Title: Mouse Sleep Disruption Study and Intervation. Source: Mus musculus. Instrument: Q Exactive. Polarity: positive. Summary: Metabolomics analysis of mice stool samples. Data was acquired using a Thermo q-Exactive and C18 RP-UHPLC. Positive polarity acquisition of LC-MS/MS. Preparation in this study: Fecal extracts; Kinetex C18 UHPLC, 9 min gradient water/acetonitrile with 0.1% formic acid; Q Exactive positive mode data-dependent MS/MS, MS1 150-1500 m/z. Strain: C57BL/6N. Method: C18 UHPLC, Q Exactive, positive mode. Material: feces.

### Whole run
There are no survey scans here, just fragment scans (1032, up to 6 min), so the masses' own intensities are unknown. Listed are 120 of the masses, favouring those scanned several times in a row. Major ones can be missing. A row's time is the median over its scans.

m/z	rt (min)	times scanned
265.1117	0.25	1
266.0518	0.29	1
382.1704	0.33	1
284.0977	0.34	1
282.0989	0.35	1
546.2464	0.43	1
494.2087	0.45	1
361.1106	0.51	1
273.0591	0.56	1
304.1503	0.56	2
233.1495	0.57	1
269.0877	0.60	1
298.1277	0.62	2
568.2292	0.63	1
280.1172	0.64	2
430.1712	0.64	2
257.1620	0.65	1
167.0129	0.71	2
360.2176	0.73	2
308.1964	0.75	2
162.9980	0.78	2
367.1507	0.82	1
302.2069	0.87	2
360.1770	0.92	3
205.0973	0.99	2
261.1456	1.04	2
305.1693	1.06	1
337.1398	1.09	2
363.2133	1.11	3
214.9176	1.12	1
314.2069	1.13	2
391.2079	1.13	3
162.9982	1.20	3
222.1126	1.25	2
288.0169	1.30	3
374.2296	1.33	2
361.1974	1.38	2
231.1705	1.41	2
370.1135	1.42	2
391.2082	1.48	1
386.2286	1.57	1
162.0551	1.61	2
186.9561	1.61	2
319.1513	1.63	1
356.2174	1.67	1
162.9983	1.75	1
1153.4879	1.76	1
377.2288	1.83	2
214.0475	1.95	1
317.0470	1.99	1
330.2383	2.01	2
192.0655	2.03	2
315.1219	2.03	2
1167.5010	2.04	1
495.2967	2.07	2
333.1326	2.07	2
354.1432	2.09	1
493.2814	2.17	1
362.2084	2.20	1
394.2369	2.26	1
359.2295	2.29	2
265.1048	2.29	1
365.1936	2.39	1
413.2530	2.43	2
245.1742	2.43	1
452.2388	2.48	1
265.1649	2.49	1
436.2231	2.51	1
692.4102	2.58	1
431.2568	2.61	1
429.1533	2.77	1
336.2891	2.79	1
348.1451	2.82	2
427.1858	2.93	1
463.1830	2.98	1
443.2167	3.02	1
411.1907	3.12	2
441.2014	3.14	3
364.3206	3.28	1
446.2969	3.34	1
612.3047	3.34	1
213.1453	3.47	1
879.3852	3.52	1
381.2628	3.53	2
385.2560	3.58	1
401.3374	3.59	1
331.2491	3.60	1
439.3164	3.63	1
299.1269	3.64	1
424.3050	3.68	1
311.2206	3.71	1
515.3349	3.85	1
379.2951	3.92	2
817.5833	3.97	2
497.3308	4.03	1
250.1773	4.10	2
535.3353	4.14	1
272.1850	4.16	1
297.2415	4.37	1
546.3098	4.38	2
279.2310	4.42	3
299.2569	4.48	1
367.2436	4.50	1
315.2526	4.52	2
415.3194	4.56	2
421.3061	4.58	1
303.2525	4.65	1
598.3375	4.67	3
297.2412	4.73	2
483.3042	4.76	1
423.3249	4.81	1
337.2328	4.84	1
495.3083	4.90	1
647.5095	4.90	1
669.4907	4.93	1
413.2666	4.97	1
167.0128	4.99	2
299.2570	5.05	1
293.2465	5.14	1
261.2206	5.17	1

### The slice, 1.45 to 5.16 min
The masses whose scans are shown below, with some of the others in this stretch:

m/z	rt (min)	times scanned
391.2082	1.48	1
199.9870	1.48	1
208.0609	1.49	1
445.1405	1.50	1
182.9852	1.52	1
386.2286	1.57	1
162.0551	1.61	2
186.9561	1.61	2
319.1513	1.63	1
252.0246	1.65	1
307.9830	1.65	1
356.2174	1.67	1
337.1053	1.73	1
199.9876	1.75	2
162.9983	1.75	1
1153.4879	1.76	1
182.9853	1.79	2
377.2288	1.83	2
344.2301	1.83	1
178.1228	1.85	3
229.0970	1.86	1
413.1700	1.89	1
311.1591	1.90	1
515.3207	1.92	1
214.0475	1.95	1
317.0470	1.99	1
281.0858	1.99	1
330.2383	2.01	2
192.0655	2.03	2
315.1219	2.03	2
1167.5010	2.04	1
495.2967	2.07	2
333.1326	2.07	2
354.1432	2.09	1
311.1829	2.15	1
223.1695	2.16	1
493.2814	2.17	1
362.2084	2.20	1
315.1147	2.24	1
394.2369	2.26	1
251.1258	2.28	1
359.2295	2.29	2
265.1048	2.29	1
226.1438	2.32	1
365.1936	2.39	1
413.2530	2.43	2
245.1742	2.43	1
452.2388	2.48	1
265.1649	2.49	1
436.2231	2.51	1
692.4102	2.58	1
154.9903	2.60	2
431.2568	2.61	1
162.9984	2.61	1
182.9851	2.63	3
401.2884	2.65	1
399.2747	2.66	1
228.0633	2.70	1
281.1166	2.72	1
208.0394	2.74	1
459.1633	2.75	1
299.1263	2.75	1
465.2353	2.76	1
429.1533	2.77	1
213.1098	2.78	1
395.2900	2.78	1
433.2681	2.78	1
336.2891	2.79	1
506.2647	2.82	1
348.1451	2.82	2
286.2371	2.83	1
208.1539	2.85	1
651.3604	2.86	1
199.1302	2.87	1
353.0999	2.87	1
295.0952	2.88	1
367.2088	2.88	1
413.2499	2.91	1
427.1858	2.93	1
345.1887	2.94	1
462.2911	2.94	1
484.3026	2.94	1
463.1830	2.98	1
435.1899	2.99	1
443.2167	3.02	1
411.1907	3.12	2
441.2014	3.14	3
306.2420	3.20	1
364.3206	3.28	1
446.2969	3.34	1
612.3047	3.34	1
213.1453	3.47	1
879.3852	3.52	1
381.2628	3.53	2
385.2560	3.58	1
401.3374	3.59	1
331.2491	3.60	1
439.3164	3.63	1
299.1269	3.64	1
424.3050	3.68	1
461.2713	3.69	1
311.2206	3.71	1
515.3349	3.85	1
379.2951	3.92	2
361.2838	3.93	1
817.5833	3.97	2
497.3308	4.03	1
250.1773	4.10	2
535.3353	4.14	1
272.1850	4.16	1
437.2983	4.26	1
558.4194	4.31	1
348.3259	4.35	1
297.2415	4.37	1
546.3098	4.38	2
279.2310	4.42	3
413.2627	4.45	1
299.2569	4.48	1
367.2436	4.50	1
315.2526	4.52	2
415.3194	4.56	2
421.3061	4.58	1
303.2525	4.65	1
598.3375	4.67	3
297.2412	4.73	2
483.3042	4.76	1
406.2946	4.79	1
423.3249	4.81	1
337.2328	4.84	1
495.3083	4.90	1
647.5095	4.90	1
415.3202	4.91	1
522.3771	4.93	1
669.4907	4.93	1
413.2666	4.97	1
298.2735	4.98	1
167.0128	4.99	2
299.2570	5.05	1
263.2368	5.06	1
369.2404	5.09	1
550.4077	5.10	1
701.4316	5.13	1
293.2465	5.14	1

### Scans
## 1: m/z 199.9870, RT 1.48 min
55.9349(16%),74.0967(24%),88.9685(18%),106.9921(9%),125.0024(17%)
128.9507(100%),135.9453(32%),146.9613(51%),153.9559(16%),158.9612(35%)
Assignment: Likely inorganic or metal-containing ion.

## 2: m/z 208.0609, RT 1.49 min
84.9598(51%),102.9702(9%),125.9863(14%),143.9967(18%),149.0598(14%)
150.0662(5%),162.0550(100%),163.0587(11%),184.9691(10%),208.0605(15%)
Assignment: Probably not a sample metabolite as such: calcium adduct ion, CaC4H14N3O4+.

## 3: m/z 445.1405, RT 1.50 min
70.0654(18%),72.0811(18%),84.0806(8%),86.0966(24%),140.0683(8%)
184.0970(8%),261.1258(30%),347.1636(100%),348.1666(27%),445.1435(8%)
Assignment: C15H30N2O9PS+; most likely C15H29N2O9PS as [M+H]+. No structure assigned. This scan alone may not settle the call.
Assigned peaks: 70.0654 C4H8N+ | 72.0811 C4H10N+ | 84.0806 C5H10N+ | 86.0966 C5H12N+ | 184.0970 C9H14NO3+ | 347.1636 C15H27N2O5S+ loss of H3PO4 | 445.1435 C15H30N2O9PS+ (precursor)
Chance of each structure for C15H29N2O9PS [M+H]+: CC(O)CC(=O)SCCNC(=O)CCNC(=O)C(O)C(C)(C)COP(=O)(O)O (in silico), p=0.13 | not listed, p=0.87

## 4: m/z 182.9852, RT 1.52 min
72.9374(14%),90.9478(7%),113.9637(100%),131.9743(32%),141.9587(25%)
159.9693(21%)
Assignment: Likely inorganic or metal-containing ion.

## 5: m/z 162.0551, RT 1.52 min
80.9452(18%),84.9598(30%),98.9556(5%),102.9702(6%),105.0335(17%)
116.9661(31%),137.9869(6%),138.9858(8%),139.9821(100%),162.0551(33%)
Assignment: Tentative composition C9H8NO2+. Possibly formed in the source. Much of the strong signal is not assigned to this ion.

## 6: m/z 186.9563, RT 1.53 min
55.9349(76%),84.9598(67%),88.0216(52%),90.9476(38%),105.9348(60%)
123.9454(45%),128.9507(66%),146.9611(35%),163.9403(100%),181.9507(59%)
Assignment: Likely inorganic or metal-containing ion.

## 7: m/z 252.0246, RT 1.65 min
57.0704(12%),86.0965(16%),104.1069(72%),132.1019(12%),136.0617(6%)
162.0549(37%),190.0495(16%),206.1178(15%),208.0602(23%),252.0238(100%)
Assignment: Unknown.

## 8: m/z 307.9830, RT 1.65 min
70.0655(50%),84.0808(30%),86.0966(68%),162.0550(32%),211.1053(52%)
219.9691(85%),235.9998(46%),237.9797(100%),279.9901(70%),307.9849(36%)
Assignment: Probably not a sample metabolite as such: iron adduct ion, FeC11H10NO6+.

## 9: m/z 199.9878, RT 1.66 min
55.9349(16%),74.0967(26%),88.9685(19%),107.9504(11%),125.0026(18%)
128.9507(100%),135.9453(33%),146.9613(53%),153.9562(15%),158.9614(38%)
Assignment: Likely inorganic or metal-containing ion.

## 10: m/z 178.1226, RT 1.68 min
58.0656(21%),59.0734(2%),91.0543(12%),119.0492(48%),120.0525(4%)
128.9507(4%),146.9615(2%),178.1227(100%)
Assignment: [M]+ of C11H16NO, probably trimethyl(phenacyl)azanium, C[N+](C)(C)CC(=O)c1ccccc1. This scan alone may not settle the call.
Assigned peaks: 58.0656 C3H8N+ dimethyliminium | 91.0543 C7H7+ loss of C4H9NO | 119.0492 C8H7O+ (*CC(=O)c1ccccc1) | 178.1227 C11H16NO+ (precursor)
Chance of each structure for C11H16NO [M]+: trimethyl(phenacyl)azanium, C[N+](C)(C)CC(=O)c1ccccc1, p=0.72 | not listed, p=0.28

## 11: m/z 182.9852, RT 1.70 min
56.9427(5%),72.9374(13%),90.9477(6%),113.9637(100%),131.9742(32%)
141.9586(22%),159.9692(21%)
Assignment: Likely inorganic or metal-containing ion.

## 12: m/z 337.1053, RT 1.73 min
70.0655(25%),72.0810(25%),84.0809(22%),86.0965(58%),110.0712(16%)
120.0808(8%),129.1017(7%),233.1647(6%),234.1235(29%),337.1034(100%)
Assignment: Small ions: 120.0808 C8H10N+, 86.0965 C5H12N+, 84.0809 C5H10N+, 72.0810 C4H10N+, 70.0655 C4H8N+.

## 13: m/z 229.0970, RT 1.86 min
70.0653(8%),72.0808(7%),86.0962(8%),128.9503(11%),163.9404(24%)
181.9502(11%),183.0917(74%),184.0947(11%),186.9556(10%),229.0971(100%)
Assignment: Tentative composition C13H13N2O2+. This scan alone may not settle the call.
Assigned peaks: 70.0653 C4H8N+ | 183.0917 C12H11N2+ loss of CH2O2 | 229.0971 C13H13N2O2+ (precursor)
Chance of each structure for C13H12N2O2 [M+H]+: 1-hydroxy-2-phenyl-1,5,6,7-tetrahydro-4H-benzimidazol-4-one, O=C1CCCc2c1nc(-c1ccccc1)n2O, p=0.17 | not listed, p=0.83

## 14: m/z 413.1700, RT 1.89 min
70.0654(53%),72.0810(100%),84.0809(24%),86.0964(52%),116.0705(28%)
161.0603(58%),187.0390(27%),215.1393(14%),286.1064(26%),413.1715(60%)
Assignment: Formula candidates: C22H25N2O6+ 0.72; C14H29N4O8S+ 0.23. Top candidate: [M+H]+ of C22H24N2O6. Assuming C22H25N2O6+: assigned ions: 286.1064 C16H16NO4+, 215.1393 C10H19N2O3+, 187.0390 C11H7O3+, 161.0603 C10H9O2+, 116.0705 C5H10NO2+, 86.0964 C5H12N+, 84.0809 C5H10N+, 72.0810 C4H10N+, 70.0654 C4H8N+.

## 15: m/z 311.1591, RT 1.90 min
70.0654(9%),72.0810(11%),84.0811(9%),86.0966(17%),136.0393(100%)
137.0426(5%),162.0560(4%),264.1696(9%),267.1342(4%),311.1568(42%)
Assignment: Small ions: 86.0966 C5H12N+, 84.0811 C5H10N+, 72.0810 C4H10N+, 70.0654 C4H8N+. Formula candidates: C15H23N2O5+ 0.12.

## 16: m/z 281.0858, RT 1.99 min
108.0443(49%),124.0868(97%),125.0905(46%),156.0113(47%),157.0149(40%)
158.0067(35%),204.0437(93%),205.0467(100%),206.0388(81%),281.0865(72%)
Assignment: Unassigned.

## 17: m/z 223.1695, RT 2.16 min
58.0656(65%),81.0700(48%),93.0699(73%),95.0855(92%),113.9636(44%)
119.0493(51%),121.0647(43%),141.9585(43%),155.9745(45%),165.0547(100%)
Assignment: Composition C14H23O2+; not identified further.

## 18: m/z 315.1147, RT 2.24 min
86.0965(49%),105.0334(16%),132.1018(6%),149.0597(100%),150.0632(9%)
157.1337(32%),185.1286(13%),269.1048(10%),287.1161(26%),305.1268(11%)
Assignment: Small ions: 86.0965 C5H12N+.

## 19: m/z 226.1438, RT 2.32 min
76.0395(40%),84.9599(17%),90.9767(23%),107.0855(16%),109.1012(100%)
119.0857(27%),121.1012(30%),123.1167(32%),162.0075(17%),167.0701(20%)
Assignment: Composition C12H20NO3+; not identified further. This scan alone may not settle the call.
Assigned peaks: 76.0395 C2H6NO2+ | 107.0855 C8H11+ | 109.1012 C8H13+ | 119.0857 C9H11+ | 121.1012 C9H13+ | 123.1167 C9H15+ | 167.0701 C9H11O3+ loss of C3H9N
Chance of each structure for C12H19NO3 [M+H]+: 2-(3,7-dimethylocta-2,6-dienoylamino)acetic acid, CC(C)=CCCC(C)=CC(=O)NCC(=O)O (in silico), p=0.11 | (2-amino-2-oxoethyl) 3,7-dimethylocta-2,6-dienoate, CC(C)=CCCC(C)=CC(=O)OCC(N)=O, p=0.03 | 2-(2-aminoacetyl)-3,7-dimethylocta-2,6-dienoic acid, CC(C)=CCCC(C)=C(C(=O)O)C(=O)CN, p=0.03 | not listed, p=0.83

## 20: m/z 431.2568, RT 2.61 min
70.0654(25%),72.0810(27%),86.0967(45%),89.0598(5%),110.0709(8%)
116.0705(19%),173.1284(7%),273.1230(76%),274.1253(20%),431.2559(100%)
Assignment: Small ions: 116.0705 C5H10NO2+, 110.0709 C5H8N3+, 89.0598 C4H9O2+, 86.0967 C5H12N+, 72.0810 C4H10N+, 70.0654 C4H8N+.

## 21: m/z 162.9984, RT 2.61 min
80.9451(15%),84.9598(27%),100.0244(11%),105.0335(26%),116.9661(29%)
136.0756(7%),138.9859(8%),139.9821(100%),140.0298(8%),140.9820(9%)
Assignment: Likely inorganic or metal-containing ion.

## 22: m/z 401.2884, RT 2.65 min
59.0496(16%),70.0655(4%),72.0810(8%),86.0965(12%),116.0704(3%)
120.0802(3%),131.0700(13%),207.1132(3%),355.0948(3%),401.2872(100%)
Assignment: Small ions: 120.0802 C8H10N+, 116.0704 C5H10NO2+, 86.0965 C5H12N+, 72.0810 C4H10N+, 70.0655 C4H8N+, 59.0496 C3H7O+.

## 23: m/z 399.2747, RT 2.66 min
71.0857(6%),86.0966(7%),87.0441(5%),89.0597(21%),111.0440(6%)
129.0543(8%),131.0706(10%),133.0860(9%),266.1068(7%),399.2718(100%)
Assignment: Small ions: 131.0706 C6H11O3+, 89.0597 C4H9O2+, 87.0441 C4H7O2+, 86.0966 C5H12N+, 71.0857 C5H11+.

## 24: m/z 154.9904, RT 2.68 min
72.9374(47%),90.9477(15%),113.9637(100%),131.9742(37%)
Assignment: Likely inorganic or metal-containing ion.

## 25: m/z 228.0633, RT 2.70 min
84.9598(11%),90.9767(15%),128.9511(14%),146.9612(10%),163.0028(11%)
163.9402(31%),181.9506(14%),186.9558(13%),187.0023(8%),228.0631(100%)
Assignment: Likely inorganic or metal-containing ion.

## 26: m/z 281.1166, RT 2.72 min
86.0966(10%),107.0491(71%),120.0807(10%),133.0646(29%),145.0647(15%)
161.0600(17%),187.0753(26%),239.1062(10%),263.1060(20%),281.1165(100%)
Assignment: Losses from the precursor: H2O to 263.1060, C2H2O to 239.1062. Small ions: 120.0807 C8H10N+, 86.0966 C5H12N+. Formula candidates: C13H18ClN4O+ 0.10.

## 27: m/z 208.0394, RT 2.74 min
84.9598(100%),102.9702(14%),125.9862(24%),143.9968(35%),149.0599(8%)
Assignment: Probably not a sample metabolite as such: calcium adduct ion, CaC7H10N3O2+.

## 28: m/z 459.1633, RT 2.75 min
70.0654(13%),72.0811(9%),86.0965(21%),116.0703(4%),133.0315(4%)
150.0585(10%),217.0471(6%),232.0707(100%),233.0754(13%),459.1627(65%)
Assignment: Small ions: 86.0965 C5H12N+, 72.0811 C4H10N+, 70.0654 C4H8N+.

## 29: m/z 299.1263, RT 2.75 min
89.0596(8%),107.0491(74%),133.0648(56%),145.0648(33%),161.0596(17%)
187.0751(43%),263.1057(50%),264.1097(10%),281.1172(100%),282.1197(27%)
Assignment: Tentative: Enterolactone (C18H18O4, [M+H]+), O=C1OCC(Cc2cccc(O)c2)C1Cc1cccc(O)c1, or a close isomer.
Assigned peaks: 107.0491 C7H7O+ | 133.0648 C9H9O+ | 145.0648 C10H9O+ | 161.0596 C10H9O2+ | 187.0751 C12H11O2+ | 263.1057 C18H15O2+ loss of 2 H2O | 281.1172 C18H17O3+ loss of H2O

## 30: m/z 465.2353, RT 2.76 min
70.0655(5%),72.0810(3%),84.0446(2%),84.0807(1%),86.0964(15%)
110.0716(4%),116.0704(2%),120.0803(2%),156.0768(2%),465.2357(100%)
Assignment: Tentative composition C22H33N4O7+. This spectrum alone may not be enough to confirm it.
Assigned peaks: 70.0655 C4H8N+ | 72.0810 C4H10N+ | 84.0446 C4H6NO+ | 84.0807 C5H10N+ | 86.0964 C5H12N+ | 110.0716 C5H8N3+ | 116.0704 C5H10NO2+ | 120.0803 C8H10N+ | 156.0768 C6H10N3O2+ | 465.2357 C22H33N4O7+ (precursor)

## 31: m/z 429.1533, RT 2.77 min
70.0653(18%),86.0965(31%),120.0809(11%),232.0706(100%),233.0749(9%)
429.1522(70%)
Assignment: Small ions: 120.0809 C8H10N+, 86.0965 C5H12N+, 70.0653 C4H8N+.

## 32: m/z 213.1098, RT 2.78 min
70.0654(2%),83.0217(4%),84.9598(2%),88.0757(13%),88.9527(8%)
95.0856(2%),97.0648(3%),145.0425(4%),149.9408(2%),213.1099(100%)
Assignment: Small ions: 88.0757 C4H10NO+, 70.0654 C4H8N+.

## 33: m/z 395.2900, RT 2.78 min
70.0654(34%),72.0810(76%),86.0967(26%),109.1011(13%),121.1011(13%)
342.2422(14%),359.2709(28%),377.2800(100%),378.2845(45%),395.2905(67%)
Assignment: C22H39N2O4+; most likely C22H38N2O4 as [M+H]+. No structure assigned.
Assigned peaks: 70.0654 C4H8N+ | 72.0810 C4H10N+ | 86.0967 C5H12N+ | 109.1011 C8H13+ | 121.1011 C9H13+ | 342.2422 C22H32NO2+ loss of 2 H2O + NH3 | 359.2709 C22H35N2O2+ loss of 2 H2O | 377.2800 C22H37N2O3+ loss of H2O | 395.2905 C22H39N2O4+ (precursor)

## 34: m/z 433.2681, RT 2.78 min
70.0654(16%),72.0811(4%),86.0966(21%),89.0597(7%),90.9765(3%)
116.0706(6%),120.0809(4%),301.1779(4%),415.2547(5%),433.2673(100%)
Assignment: Tentative composition C24H37N2O5+. This scan alone may not settle the call.
Assigned peaks: 70.0654 C4H8N+ | 72.0811 C4H10N+ | 86.0966 C5H12N+ | 116.0706 C5H10NO2+ | 120.0809 C8H10N+ | 301.1779 C19H25O3+ | 433.2673 C24H37N2O5+ (precursor)

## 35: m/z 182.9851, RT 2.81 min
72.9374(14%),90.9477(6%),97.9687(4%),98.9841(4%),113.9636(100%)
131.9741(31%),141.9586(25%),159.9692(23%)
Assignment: Likely inorganic or metal-containing ion.

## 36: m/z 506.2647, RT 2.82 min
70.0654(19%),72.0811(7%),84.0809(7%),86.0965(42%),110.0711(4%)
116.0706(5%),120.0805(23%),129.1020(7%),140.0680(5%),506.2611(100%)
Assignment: Small ions: 120.0805 C8H10N+, 116.0706 C5H10NO2+, 86.0965 C5H12N+, 84.0809 C5H10N+, 72.0811 C4H10N+, 70.0654 C4H8N+. Formula candidates: C29H36N3O5+ 0.12.

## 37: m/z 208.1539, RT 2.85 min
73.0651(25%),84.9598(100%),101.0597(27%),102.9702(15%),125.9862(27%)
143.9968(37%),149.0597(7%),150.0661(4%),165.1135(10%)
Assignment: C9H22NO4+; most likely C9H18O4 as [M+NH4]+. No structure assigned. Much of the strong signal is not assigned to this ion.

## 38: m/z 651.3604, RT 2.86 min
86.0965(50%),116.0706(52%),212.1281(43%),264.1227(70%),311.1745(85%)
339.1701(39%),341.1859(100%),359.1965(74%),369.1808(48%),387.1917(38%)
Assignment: Tentative composition C32H51N4O10+.
Assigned peaks: 86.0965 C5H12N+ | 116.0706 C5H10NO2+ | 212.1281 C11H18NO3+ | 264.1227 C14H18NO4+ | 311.1745 C19H23N2O2+ | 339.1701 C20H23N2O3+ | 341.1859 C20H25N2O3+ | 359.1965 C20H27N2O4+ | 369.1808 C21H25N2O4+ | 387.1917 C21H27N2O5+

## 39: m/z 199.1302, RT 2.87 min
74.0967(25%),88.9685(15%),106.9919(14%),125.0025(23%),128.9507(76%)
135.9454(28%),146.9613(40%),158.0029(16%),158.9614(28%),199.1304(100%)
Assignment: Tentative composition C9H20NaO3+. This ion alone may not settle the call. Much of the strong signal is not assigned to this ion.

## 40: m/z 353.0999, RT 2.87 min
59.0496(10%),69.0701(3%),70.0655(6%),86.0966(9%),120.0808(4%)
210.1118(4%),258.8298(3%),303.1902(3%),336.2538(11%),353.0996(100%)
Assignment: Small ions: 120.0808 C8H10N+, 86.0966 C5H12N+, 70.0655 C4H8N+, 69.0701 C5H9+, 59.0496 C3H7O+.

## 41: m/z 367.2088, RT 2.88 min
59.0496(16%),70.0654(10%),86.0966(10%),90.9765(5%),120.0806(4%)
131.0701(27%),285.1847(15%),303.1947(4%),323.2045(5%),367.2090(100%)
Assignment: Small ions: 120.0806 C8H10N+, 86.0966 C5H12N+, 70.0654 C4H8N+, 59.0496 C3H7O+.

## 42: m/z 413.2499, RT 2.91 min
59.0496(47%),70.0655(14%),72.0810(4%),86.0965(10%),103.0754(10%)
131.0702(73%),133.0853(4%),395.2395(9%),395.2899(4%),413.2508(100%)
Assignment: Losses from the precursor: H2O to 395.2395. Small ions: 86.0965 C5H12N+, 72.0810 C4H10N+, 70.0655 C4H8N+, 59.0496 C3H7O+.

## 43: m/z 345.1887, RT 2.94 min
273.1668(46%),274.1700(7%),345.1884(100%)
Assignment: C15H30NaO7+; most likely C15H30O7 as [M+Na]+. No structure assigned. This scan alone may not settle the call.
Assigned peaks: 273.1668 C12H26NaO5+ loss of C3H4O2 | 345.1884 C15H30NaO7+ (precursor)
Chance of each structure for C15H30O7 [M+Na]+: CCCCOCCOCCOCCOCCOCCC(=O)O, p=0.39 | CC(O)COC(C)COC(C)COC(C)COCCC(=O)O, p=0.07 | not listed, p=0.54

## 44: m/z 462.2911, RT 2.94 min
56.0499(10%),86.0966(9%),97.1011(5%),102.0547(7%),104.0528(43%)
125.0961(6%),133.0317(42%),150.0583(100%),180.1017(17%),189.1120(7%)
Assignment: Tentative composition C23H44NO6S+.
Assigned peaks: 56.0499 C3H6N+ | 86.0966 C5H12N+ | 97.1011 C7H13+ | 102.0547 C4H8NO2+ | 104.0528 C4H10NS+ | 125.0961 C8H13O+ | 133.0317 C5H9O2S+ | 150.0583 C5H12NO2S+ | 180.1017 C10H14NO2+ | 189.1120 C9H17O4+

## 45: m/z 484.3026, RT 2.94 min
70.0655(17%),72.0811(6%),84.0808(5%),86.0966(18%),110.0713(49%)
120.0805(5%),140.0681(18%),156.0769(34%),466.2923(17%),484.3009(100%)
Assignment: Losses from the precursor: H2O to 466.2923. Small ions: 120.0805 C8H10N+, 86.0966 C5H12N+, 84.0808 C5H10N+, 72.0811 C4H10N+, 70.0655 C4H8N+.

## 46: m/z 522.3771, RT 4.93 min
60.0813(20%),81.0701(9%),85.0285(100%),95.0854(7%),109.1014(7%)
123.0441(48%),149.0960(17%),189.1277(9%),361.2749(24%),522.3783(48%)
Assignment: C30H52NO6+; most likely C30H51NO6 as [M+H]+. No structure assigned. Likely class: Fatty Acyls.
Assigned peaks: 60.0813 C3H10N+ | 81.0701 C6H9+ | 85.0285 C4H5O2+ | 95.0854 C7H11+ | 109.1014 C8H13+ | 123.0441 C7H7O2+ | 149.0960 C10H13O+ | 189.1277 C13H17O+ | 361.2749 C23H37O3+ | 522.3783 C30H52NO6+ (precursor)
Chance of each structure for C30H51NO6 [M+H]+: C[N+](C)(C)CC(CC(=O)[O-])OC(=O)CCCCCCCCCCCCCCCCc1cc(O)cc(O)c1 (in silico), p=0.18 | CC(CCCCCCCCCCCCCCc1cc(O)cc(O)c1)C(=O)OC(CC(=O)[O-])C[N+](C)(C)C (in silico), p=0.03 | not listed, p=0.79

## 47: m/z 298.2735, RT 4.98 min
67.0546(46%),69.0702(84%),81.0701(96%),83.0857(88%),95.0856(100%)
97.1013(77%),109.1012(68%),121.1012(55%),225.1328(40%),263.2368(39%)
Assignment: Composition C18H36NO2+; not identified further.
Assigned peaks: 67.0546 C5H7+ | 69.0702 C5H9+ | 81.0701 C6H9+ | 83.0857 C6H11+ | 95.0856 C7H11+ | 97.1013 C7H13+ | 109.1012 C8H13+ | 121.1012 C9H13+ | 263.2368 C18H31O+ loss of H2O + NH3

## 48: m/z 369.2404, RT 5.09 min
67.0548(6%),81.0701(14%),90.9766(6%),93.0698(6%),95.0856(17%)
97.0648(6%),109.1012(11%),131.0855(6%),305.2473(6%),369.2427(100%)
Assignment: Composition C24H33O3+; not identified further.
Assigned peaks: 67.0548 C5H7+ | 81.0701 C6H9+ | 93.0698 C7H9+ | 95.0856 C7H11+ | 97.0648 C6H9O+ | 109.1012 C8H13+ | 131.0855 C10H11+ | 369.2427 C24H33O3+ (precursor)

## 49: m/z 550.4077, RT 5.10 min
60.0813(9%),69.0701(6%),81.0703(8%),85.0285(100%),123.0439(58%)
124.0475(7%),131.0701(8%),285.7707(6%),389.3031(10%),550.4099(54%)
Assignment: Composition C32H56NO6+; not identified further. Likely class: Fatty Acyls.
Assigned peaks: 60.0813 C3H10N+ | 69.0701 C5H9+ | 81.0703 C6H9+ | 85.0285 C4H5O2+ | 123.0439 C7H7O2+ | 131.0701 C6H11O3+ | 389.3031 C25H41O3+ | 550.4099 C32H56NO6+ (precursor)

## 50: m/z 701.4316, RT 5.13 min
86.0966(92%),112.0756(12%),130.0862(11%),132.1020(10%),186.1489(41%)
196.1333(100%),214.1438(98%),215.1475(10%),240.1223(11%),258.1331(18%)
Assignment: C34H61N4O11+; most likely C34H57N3O11 as [M+NH4]+. No structure assigned. Likely class: Peptidomimetics.
Assigned peaks: 86.0966 C5H12N+ | 112.0756 C6H10NO+ | 130.0862 C6H12NO2+ | 132.1020 C6H14NO2+ | 186.1489 C10H20NO2+ | 196.1333 C11H18NO2+ | 214.1438 C11H20NO3+ | 240.1223 C12H18NO4+ | 258.1331 C12H20NO5+
Chance of each structure for C34H57N3O11 [M+NH4]+: CCC(C(=O)O)C1C(=O)OC(C(C)C)C(=O)N(C)C(C(C)C)C(=O)OC(C(C)C)C(=O)N(C)C(C(C)C)C(=O)OC(C(C)C)C(=O)N1C (in silico), p=0.06 | CC(C)C1OC(=O)C(C(C)C)N(C)C(=O)C(C(C)C)OC(=O)C(C(C)CC(=O)O)N(C)C(=O)C(C(C)C)OC(=O)C(C(C)C)N(C)C1=O (in silico), p=0.04 | CCC(C(=O)O)C1OC(=O)C(C(C)C)N(C)C(=O)C(C(C)C)OC(=O)C(C(C)C)N(C)C(=O)C(C(C)C)OC(=O)C(C(C)C)N(C)C1=O (in silico), p=0.03 | not listed, p=0.87

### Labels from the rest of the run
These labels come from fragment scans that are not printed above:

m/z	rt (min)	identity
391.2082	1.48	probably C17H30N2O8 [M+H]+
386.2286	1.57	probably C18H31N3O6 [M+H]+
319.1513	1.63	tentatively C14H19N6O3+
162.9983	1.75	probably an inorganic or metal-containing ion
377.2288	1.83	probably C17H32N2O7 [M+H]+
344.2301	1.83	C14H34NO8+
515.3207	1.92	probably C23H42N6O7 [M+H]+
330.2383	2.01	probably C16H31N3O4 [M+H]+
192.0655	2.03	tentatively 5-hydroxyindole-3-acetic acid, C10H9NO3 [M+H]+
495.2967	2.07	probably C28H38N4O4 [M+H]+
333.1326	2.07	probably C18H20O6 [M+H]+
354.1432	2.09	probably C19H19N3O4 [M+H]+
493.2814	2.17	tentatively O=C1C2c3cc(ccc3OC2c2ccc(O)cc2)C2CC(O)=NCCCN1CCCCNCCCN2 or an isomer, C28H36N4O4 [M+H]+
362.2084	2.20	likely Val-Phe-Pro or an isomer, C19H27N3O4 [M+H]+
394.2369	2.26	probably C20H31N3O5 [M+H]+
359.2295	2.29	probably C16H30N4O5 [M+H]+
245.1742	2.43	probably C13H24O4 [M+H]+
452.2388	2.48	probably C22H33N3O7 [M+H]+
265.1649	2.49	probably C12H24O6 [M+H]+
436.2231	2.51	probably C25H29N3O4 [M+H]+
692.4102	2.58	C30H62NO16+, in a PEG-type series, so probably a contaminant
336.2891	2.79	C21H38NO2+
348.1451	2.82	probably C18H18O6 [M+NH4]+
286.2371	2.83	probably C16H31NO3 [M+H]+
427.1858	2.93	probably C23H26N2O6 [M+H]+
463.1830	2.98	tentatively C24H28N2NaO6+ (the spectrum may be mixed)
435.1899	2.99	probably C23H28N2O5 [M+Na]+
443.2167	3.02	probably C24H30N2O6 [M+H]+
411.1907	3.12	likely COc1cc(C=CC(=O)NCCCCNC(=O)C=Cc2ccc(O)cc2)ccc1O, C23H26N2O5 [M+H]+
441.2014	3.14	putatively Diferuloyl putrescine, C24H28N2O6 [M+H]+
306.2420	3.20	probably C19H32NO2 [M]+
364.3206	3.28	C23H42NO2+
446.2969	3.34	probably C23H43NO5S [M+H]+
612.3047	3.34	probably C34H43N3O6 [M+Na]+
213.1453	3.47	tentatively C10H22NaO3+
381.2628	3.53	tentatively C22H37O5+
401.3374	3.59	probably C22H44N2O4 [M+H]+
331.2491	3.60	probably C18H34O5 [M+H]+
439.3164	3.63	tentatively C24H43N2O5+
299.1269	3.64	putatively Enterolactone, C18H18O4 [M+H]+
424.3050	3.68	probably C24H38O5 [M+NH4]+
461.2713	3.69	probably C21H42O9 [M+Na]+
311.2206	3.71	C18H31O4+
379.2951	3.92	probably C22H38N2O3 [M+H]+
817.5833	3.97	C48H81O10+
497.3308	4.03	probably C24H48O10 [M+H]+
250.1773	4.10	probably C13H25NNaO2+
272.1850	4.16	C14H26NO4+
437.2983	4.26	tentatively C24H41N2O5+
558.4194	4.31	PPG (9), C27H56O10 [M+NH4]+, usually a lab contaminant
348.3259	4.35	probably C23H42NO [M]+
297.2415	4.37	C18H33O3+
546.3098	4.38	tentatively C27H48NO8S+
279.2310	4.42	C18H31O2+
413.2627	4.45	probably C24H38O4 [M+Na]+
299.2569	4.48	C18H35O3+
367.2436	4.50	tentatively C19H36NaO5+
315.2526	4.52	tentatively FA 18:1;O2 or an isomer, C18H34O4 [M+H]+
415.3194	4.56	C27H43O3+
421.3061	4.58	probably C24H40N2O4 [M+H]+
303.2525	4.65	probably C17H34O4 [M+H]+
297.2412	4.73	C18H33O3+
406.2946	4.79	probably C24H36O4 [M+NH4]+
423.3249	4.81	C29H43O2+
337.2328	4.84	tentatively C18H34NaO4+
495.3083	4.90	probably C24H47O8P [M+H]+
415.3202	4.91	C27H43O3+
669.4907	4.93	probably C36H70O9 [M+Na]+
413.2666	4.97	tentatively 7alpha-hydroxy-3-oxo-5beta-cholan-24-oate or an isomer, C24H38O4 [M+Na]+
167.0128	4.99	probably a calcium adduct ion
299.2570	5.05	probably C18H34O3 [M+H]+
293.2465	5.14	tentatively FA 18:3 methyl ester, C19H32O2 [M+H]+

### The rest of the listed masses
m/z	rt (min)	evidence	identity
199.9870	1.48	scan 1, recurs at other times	probably an inorganic or metal-containing ion (perhaps background, or a peak's tail)
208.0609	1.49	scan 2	probably a calcium adduct ion
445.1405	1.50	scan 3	probably C15H29N2O9PS [M+H]+
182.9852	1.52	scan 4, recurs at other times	probably an inorganic or metal-containing ion (perhaps background, or a peak's tail)
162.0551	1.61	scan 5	tentatively C9H8NO2+ (the spectrum may be mixed)
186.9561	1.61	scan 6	probably an inorganic or metal-containing ion
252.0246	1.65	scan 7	not assigned
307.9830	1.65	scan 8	probably an iron adduct ion
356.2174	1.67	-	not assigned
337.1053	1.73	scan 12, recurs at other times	not assigned (perhaps background, or a peak's tail)
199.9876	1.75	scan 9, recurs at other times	probably an inorganic or metal-containing ion (perhaps background, or a peak's tail)
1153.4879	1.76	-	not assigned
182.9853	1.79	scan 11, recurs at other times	probably an inorganic or metal-containing ion (perhaps background, or a peak's tail)
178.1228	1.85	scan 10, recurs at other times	likely trimethyl(phenacyl)azanium, C11H16NO [M]+ (perhaps background, or a peak's tail)
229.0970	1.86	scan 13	tentatively C13H13N2O2+
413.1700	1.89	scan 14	not assigned
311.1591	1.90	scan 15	not assigned
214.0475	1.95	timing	probably [M+Na]+ of the molecule that gives 192.0655 (tentatively 5-hydroxyindole-3-acetic acid)
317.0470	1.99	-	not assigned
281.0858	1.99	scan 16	not assigned
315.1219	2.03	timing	probably [M+H-H2O]+ of the molecule that gives 333.1326 (C18H20O6)
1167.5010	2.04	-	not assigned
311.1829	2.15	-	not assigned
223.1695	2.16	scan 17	probably C14H23O2+
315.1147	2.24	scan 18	not assigned
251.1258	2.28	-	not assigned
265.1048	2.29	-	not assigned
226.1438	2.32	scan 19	probably C12H20NO3+
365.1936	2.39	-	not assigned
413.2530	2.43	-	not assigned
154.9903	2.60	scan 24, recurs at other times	probably an inorganic or metal-containing ion (perhaps background, or a peak's tail)
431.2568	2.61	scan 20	not assigned
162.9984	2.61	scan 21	probably an inorganic or metal-containing ion
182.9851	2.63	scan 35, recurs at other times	probably an inorganic or metal-containing ion (perhaps background, or a peak's tail)
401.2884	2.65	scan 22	not assigned
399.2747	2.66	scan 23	not assigned
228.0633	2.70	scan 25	probably an inorganic or metal-containing ion
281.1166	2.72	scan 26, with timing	probably [M+H-H2O]+ of the molecule that gives 299.1263 (tentatively Enterolactone or an isomer)
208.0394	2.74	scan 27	probably a calcium adduct ion
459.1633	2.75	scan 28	not assigned
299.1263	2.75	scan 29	tentatively Enterolactone or an isomer, C18H18O4 [M+H]+
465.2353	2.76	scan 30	tentatively C22H33N4O7+
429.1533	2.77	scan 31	not assigned
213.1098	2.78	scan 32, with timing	probably [M+Na]+ of the molecule that gives 208.1539 (C9H18O4)
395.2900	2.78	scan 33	probably C22H38N2O4 [M+H]+
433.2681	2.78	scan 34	tentatively C24H37N2O5+
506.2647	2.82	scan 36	not assigned
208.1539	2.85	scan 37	probably C9H18O4 [M+NH4]+ (the spectrum may be mixed)
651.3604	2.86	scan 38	tentatively C32H51N4O10+
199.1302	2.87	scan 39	tentatively C9H20NaO3+ (the spectrum may be mixed)
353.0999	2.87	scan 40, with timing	probably [M+Na]+ of the molecule that gives 348.1451 (C18H18O6)
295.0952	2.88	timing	probably [M+H-2H2O]+ of the molecule that gives 348.1451 (C18H18O6)
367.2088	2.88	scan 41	not assigned
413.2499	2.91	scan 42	not assigned
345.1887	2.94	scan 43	probably C15H30O7 [M+Na]+
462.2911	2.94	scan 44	tentatively C23H44NO6S+
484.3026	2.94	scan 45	not assigned
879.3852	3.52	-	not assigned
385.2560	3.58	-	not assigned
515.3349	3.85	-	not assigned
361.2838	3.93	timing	probably [M+H-H2O]+ of the molecule that gives 379.2951 (C22H38N2O3)
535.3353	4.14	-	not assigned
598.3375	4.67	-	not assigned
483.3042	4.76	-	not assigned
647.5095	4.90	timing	probably [M+H]+ of the molecule that gives 669.4907 (C36H70O9)
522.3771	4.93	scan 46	probably C30H51NO6 [M+H]+
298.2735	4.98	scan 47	C18H36NO2+
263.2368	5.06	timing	probably [M+H-2H2O]+ of the molecule that gives 299.2570 (C18H34O3)
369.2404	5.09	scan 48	C24H33O3+
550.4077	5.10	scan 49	C32H56NO6+
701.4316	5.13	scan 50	probably C34H57N3O11 [M+NH4]+

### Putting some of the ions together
- At 2.03 min, 2 masses probably come from one molecule, tentatively 5-hydroxyindole-3-acetic acid (C10H9NO3): 192.0655 [M+H]+ and 214.0475 [M+Na]+.
- At 2.07 min, 2 masses probably come from one molecule, C18H20O6: 333.1326 [M+H]+ and 315.1219 [M+H-H2O]+.
- At 2.75 min, 2 masses probably come from one molecule, tentatively Enterolactone or an isomer (C18H18O4): 299.1263 [M+H]+ and 281.1166 [M+H-H2O]+.
- At 2.82 min, 3 masses probably come from one molecule, C18H18O6: 348.1451 [M+NH4]+, 353.0999 [M+Na]+ and 295.0952 [M+H-2H2O]+.
- At 2.85 min, 2 masses probably come from one molecule, C9H18O4: 208.1539 [M+NH4]+ and 213.1098 [M+Na]+.
- At 3.92 min, 2 masses probably come from one molecule, C22H38N2O3: 379.2951 [M+H]+ and 361.2838 [M+H-H2O]+.
- At 4.93 min, 2 masses probably come from one molecule, C36H70O9: 669.4907 [M+Na]+ and 647.5095 [M+H]+.
- At 5.05 min, 2 masses probably come from one molecule, C18H34O3: 299.2570 [M+H]+ and 263.2368 [M+H-2H2O]+.